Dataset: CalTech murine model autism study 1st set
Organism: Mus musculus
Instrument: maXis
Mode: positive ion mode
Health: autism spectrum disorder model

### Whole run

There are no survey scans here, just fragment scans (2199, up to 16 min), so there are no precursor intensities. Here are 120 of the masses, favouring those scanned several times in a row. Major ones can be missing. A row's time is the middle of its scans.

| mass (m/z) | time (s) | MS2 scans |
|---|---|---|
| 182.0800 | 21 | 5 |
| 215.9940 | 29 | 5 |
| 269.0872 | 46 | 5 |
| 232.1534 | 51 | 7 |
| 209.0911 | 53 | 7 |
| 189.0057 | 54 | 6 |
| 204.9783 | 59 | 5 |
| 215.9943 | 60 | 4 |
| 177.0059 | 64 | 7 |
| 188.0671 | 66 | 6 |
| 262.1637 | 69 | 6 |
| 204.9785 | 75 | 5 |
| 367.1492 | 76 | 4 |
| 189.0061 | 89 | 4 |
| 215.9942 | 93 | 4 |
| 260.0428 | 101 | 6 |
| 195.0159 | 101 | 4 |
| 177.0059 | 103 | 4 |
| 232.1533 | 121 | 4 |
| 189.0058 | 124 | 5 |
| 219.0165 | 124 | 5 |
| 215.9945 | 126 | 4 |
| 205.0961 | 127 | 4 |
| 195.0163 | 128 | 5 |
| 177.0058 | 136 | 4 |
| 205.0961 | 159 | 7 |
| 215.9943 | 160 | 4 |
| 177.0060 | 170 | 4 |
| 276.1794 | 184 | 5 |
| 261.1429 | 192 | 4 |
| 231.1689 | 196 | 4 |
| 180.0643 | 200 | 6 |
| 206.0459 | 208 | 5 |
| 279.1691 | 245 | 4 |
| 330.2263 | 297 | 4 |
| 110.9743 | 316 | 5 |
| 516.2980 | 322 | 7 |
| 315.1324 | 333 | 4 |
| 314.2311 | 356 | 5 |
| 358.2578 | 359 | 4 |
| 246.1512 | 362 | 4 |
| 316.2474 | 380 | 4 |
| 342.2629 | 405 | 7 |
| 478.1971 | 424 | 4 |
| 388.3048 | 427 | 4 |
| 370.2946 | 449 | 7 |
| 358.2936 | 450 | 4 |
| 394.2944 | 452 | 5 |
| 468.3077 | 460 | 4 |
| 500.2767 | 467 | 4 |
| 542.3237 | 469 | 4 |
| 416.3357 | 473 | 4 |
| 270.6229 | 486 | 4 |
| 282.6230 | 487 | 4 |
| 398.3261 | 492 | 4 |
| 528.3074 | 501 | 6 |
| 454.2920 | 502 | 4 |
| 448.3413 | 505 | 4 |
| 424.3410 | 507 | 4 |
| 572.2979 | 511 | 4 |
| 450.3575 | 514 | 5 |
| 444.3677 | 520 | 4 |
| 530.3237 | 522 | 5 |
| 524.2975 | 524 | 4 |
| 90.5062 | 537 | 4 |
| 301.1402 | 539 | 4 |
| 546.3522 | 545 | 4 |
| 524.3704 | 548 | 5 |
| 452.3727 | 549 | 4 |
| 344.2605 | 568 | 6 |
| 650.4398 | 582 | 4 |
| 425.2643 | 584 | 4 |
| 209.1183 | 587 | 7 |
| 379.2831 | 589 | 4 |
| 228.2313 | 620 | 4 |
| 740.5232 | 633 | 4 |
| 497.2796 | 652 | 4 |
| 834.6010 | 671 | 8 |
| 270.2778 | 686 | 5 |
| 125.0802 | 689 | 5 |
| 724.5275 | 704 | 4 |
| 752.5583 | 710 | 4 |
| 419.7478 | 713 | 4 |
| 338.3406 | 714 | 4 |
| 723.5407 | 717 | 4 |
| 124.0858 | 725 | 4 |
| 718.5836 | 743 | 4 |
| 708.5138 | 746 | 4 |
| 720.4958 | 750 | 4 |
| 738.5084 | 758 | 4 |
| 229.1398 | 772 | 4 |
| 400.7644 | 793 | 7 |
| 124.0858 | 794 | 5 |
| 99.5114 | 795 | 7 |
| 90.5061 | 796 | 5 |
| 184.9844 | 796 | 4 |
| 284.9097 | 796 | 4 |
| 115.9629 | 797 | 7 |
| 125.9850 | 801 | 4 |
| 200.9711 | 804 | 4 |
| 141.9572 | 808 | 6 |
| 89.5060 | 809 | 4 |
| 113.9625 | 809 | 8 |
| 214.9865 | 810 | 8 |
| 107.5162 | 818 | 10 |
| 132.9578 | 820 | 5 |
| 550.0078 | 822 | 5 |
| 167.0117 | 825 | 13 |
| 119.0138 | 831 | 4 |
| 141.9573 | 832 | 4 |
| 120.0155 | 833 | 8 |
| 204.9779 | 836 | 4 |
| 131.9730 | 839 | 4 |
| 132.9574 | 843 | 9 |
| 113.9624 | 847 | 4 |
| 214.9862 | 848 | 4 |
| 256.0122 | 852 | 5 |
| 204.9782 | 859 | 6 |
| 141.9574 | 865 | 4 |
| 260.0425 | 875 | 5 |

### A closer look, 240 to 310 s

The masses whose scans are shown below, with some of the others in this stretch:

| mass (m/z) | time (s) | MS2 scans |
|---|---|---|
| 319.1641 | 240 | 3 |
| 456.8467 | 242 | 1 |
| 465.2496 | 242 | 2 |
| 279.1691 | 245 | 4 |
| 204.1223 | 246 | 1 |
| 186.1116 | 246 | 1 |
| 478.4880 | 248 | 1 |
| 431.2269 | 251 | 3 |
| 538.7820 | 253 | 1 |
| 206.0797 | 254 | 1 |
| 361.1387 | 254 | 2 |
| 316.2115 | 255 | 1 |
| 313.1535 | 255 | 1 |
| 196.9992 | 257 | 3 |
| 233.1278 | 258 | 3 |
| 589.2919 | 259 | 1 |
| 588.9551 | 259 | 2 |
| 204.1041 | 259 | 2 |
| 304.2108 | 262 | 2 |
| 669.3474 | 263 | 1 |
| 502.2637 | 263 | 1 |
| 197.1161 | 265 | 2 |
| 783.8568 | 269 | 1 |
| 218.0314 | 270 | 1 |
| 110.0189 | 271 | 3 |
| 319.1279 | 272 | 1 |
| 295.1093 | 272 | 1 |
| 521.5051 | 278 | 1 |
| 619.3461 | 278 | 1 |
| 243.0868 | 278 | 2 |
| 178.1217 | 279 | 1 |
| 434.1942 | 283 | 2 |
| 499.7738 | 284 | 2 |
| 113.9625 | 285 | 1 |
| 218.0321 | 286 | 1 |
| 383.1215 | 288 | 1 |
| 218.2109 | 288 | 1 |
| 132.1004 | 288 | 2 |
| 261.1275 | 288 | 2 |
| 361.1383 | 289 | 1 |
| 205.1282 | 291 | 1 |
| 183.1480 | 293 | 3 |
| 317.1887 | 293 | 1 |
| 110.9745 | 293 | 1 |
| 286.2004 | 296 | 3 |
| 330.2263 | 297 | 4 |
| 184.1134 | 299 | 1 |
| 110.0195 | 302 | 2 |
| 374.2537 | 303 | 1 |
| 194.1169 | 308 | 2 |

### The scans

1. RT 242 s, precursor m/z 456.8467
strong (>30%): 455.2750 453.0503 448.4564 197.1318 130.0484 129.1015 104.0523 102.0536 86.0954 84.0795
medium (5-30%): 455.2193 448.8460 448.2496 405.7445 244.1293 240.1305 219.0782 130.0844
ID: No confident formula. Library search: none.

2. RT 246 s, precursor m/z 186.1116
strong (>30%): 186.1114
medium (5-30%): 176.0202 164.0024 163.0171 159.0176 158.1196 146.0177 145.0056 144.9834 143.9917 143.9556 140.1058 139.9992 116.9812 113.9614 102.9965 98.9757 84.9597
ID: Best ion formula, uncertain: C9H16NO3+.

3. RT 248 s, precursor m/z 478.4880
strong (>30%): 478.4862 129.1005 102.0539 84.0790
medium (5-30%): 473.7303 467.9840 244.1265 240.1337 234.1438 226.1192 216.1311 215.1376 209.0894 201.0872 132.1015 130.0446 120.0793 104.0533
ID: No confident formula. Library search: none.

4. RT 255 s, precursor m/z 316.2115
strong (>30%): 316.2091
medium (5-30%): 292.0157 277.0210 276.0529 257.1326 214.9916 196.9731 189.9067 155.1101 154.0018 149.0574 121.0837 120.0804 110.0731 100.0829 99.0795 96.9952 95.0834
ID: Best ion formula, uncertain: C16H30NO5+. This scan alone may not settle the call.

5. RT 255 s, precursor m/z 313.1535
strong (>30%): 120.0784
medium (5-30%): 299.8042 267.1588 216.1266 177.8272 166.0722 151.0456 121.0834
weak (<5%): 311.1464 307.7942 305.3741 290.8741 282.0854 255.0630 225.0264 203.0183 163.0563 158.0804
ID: [M+H]+ of C18H20N2O3; a weak lead is Phe-Phe, NC(Cc1ccccc1)C(=O)NC(Cc1ccccc1)C(=O)O or something close to it.
Assigned peaks: m/z 166.0722 C8H10N2O2+•; m/z 158.0804 C7H12NO3+ (C11H9N lost)

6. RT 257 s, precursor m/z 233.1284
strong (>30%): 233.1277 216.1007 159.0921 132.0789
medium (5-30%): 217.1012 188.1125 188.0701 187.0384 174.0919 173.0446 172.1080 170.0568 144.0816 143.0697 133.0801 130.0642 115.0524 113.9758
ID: The ion is C13H17N2O2+. This scan alone may not settle the call.

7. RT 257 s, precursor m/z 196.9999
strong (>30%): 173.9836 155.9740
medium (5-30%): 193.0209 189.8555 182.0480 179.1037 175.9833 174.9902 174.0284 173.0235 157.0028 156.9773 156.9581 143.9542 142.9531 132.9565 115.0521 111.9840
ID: Reads as inorganic or metal-containing ion.

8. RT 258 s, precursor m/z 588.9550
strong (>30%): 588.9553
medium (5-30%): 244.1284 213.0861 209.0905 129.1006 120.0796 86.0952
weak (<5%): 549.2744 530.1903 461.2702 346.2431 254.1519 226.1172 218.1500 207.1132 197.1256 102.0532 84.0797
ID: No confident formula. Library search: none.

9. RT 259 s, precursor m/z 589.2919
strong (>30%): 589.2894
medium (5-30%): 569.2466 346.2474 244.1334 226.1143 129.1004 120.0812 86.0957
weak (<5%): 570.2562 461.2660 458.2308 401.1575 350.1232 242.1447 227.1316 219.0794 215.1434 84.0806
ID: No confident formula. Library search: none.

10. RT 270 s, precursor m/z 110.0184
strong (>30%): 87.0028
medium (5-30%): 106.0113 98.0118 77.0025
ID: Reads as inorganic or metal-containing ion. This scan alone may not settle the call.

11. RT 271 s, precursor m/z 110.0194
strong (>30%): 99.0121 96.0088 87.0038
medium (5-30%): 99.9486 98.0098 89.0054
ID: Reads as inorganic or metal-containing ion. This scan alone may not settle the call.

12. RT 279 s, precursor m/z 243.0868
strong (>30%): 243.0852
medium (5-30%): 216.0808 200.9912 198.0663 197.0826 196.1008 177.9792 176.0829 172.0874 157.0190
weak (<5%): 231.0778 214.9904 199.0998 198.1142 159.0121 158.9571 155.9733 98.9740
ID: Best ion formula, uncertain: C12H11N4O2+.

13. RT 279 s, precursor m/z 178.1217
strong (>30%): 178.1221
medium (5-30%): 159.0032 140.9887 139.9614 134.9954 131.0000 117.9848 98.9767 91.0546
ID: The ion is C11H16NO+. This scan alone may not settle the call.

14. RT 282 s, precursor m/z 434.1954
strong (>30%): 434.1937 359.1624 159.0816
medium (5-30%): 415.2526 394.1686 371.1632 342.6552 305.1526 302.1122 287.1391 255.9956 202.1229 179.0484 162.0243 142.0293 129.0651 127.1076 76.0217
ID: Best ion formula, uncertain: C18H32N3O7S+. This scan alone may not settle the call.
Assigned peaks: m/z 434.1937 precursor; m/z 371.1632 C17H27N2O5S+ (CH5NO2 lost); m/z 359.1624 C16H27N2O5S+ (C2H5NO2 lost); m/z 305.1526 C13H25N2O4S+ (C5H7NO3 lost); m/z 302.1122 C15H16N3O4+; m/z 162.0243 C8H6N2S+•; m/z 129.0651 C5H9N2O2+; m/z 76.0217 C2H6NS+
Chance of each structure for C18H31N3O7S [M+H]+: CCCCCC(=O)CCSCC(NC(=O)CCC(N)C(=O)O)C(=O)NCC(=O)O (in silico) (0.12); other (0.88)

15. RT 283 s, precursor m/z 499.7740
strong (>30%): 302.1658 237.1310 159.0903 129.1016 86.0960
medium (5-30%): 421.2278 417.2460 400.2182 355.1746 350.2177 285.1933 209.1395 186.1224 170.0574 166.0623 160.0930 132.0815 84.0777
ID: No confident formula. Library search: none.

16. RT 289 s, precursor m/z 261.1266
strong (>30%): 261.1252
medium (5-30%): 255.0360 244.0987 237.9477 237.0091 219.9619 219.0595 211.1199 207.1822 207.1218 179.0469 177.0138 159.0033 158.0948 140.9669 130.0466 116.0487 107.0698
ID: Best ion formula, uncertain: C11H21N2O3S+. This scan alone may not settle the call.

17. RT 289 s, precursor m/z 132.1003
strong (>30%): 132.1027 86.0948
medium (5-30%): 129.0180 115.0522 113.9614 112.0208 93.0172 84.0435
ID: Neutral losses: CH2O2 to 86.0948. No confident formula. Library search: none.

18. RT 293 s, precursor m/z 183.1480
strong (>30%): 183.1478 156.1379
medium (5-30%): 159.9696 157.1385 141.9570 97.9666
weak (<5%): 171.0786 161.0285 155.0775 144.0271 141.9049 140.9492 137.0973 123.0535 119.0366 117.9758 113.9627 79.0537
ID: C10H19N2O+; most likely C10H18N2O as [M+H]+. No structure assigned. This scan alone may not settle the call.
Assigned peaks: m/z 183.1478 precursor; m/z 156.1379 C9H18NO+ (HCN lost); m/z 79.0537 C6H7+ (C4H12N2O lost)

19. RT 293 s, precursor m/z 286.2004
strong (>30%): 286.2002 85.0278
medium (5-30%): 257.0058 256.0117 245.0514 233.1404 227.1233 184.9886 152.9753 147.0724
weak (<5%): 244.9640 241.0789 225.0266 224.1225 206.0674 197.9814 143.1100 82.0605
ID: Best ion formula, uncertain: C15H28NO4+.

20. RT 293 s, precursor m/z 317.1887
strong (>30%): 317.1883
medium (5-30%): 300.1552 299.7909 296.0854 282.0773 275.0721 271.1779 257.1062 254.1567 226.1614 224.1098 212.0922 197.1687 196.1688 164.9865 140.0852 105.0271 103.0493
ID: No confident formula. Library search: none.

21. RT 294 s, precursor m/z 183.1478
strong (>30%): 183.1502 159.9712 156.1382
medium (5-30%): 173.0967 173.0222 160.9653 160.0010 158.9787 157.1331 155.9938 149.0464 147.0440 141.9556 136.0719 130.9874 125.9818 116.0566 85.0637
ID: C10H19N2O+; most likely C10H18N2O as [M+H]+. No structure assigned. This scan alone may not settle the call.
Assigned peaks: m/z 183.1502 precursor; m/z 157.1331 C8H17N2O+ (C2H2 lost); m/z 156.1382 C9H18NO+ (HCN lost); m/z 85.0637 C5H9O+ (C5H10N2 lost)

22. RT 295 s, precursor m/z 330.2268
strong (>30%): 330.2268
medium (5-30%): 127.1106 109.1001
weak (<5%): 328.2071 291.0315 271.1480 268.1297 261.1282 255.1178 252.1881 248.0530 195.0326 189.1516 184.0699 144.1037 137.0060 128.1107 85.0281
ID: Best ion formula, uncertain: C17H32NO5+.
Assigned peaks: m/z 330.2268 precursor; m/z 127.1106 C8H15O+; m/z 109.1001 C8H13+; m/z 85.0281 C4H5O2+

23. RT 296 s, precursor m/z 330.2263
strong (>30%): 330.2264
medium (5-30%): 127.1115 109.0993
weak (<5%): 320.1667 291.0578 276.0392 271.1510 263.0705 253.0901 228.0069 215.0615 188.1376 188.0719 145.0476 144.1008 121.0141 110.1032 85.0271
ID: Best ion formula, uncertain: C17H32NO5+. This scan alone may not settle the call.

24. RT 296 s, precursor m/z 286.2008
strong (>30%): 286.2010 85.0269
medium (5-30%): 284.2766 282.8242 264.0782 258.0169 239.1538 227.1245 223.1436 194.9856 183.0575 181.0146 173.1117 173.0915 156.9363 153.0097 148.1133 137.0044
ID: The ion is C15H28NO4+. This scan alone may not settle the call. Some main peaks are unassigned, so the spectrum may be mixed.

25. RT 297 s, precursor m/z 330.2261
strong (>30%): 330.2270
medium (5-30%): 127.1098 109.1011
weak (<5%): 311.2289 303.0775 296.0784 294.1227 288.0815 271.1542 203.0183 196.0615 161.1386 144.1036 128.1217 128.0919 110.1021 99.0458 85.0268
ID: Best ion formula, uncertain: C17H32NO5+.

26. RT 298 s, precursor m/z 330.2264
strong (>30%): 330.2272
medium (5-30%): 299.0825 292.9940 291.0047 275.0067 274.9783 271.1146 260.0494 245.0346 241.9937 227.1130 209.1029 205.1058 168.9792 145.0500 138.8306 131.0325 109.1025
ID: The ion is C17H32NO5+. This scan alone may not settle the call.

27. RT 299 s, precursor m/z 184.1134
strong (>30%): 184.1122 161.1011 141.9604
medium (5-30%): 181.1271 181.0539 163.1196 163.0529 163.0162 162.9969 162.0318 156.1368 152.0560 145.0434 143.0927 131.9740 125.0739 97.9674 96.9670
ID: No confident formula. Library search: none.

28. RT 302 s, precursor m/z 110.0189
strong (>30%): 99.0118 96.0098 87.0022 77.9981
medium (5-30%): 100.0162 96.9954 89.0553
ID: Reads as inorganic or metal-containing ion.

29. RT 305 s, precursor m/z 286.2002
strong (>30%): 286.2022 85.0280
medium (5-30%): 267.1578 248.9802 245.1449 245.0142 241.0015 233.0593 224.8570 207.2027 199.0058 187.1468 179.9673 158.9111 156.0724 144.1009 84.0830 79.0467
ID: No confident formula. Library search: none.

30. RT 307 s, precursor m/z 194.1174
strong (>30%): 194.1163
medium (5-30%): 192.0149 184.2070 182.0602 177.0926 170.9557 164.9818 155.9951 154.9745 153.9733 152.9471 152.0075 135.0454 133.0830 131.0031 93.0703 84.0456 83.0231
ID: Best ion formula, uncertain: C11H16NO2+. This scan alone may not settle the call.

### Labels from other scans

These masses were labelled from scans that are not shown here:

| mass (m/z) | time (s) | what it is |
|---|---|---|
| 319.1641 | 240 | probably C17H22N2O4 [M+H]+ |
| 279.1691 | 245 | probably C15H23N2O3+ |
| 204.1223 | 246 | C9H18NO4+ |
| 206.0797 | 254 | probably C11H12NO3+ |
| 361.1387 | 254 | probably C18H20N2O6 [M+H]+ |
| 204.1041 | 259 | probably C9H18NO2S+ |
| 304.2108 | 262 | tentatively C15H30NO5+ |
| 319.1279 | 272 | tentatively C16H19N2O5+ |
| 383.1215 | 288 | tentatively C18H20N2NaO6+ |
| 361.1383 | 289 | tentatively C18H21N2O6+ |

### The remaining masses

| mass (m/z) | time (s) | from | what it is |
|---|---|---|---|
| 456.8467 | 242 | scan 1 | unassigned |
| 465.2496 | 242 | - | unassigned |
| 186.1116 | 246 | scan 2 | tentatively C9H16NO3+ |
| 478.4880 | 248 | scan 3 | unassigned |
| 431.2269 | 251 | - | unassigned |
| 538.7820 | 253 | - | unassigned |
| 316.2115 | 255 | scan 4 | tentatively C16H30NO5+ |
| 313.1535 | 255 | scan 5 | tentatively Phe-Phe or an isomer, C18H20N2O3 [M+H]+ |
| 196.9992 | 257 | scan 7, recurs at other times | probably an inorganic or metal-containing ion (perhaps background, or a peak's tail) |
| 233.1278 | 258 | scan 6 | probably C13H17N2O2+ |
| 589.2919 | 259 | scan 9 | unassigned |
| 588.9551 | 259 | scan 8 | unassigned |
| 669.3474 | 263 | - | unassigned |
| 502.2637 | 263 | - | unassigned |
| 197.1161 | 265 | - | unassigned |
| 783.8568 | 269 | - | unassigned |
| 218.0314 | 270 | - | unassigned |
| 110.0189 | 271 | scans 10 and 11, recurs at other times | probably an inorganic or metal-containing ion (perhaps background, or a peak's tail) |
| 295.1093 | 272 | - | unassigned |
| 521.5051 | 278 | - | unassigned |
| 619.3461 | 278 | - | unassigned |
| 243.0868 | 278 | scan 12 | tentatively C12H11N4O2+ |
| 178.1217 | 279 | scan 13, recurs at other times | probably C11H16NO+ (perhaps background, or a peak's tail) |
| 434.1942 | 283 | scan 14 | tentatively C18H32N3O7S+ |
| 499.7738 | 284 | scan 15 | unassigned |
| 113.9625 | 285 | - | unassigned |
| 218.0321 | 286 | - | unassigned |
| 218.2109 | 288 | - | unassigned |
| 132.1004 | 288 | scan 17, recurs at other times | unassigned (perhaps background, or a peak's tail) |
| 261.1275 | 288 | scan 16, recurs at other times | tentatively C11H21N2O3S+ (perhaps background, or a peak's tail) |
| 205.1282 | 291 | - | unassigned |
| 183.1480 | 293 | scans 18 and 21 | probably C10H18N2O [M+H]+ |
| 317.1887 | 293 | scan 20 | unassigned |
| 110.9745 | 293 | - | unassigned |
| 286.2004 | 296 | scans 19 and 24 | tentatively C15H28NO4+ |
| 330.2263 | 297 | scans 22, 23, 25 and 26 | tentatively C17H32NO5+ |
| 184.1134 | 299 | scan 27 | unassigned |
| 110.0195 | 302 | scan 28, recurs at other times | probably an inorganic or metal-containing ion (perhaps background, or a peak's tail) |
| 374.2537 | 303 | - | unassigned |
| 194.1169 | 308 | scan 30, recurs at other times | tentatively C11H16NO2+ (perhaps background, or a peak's tail) |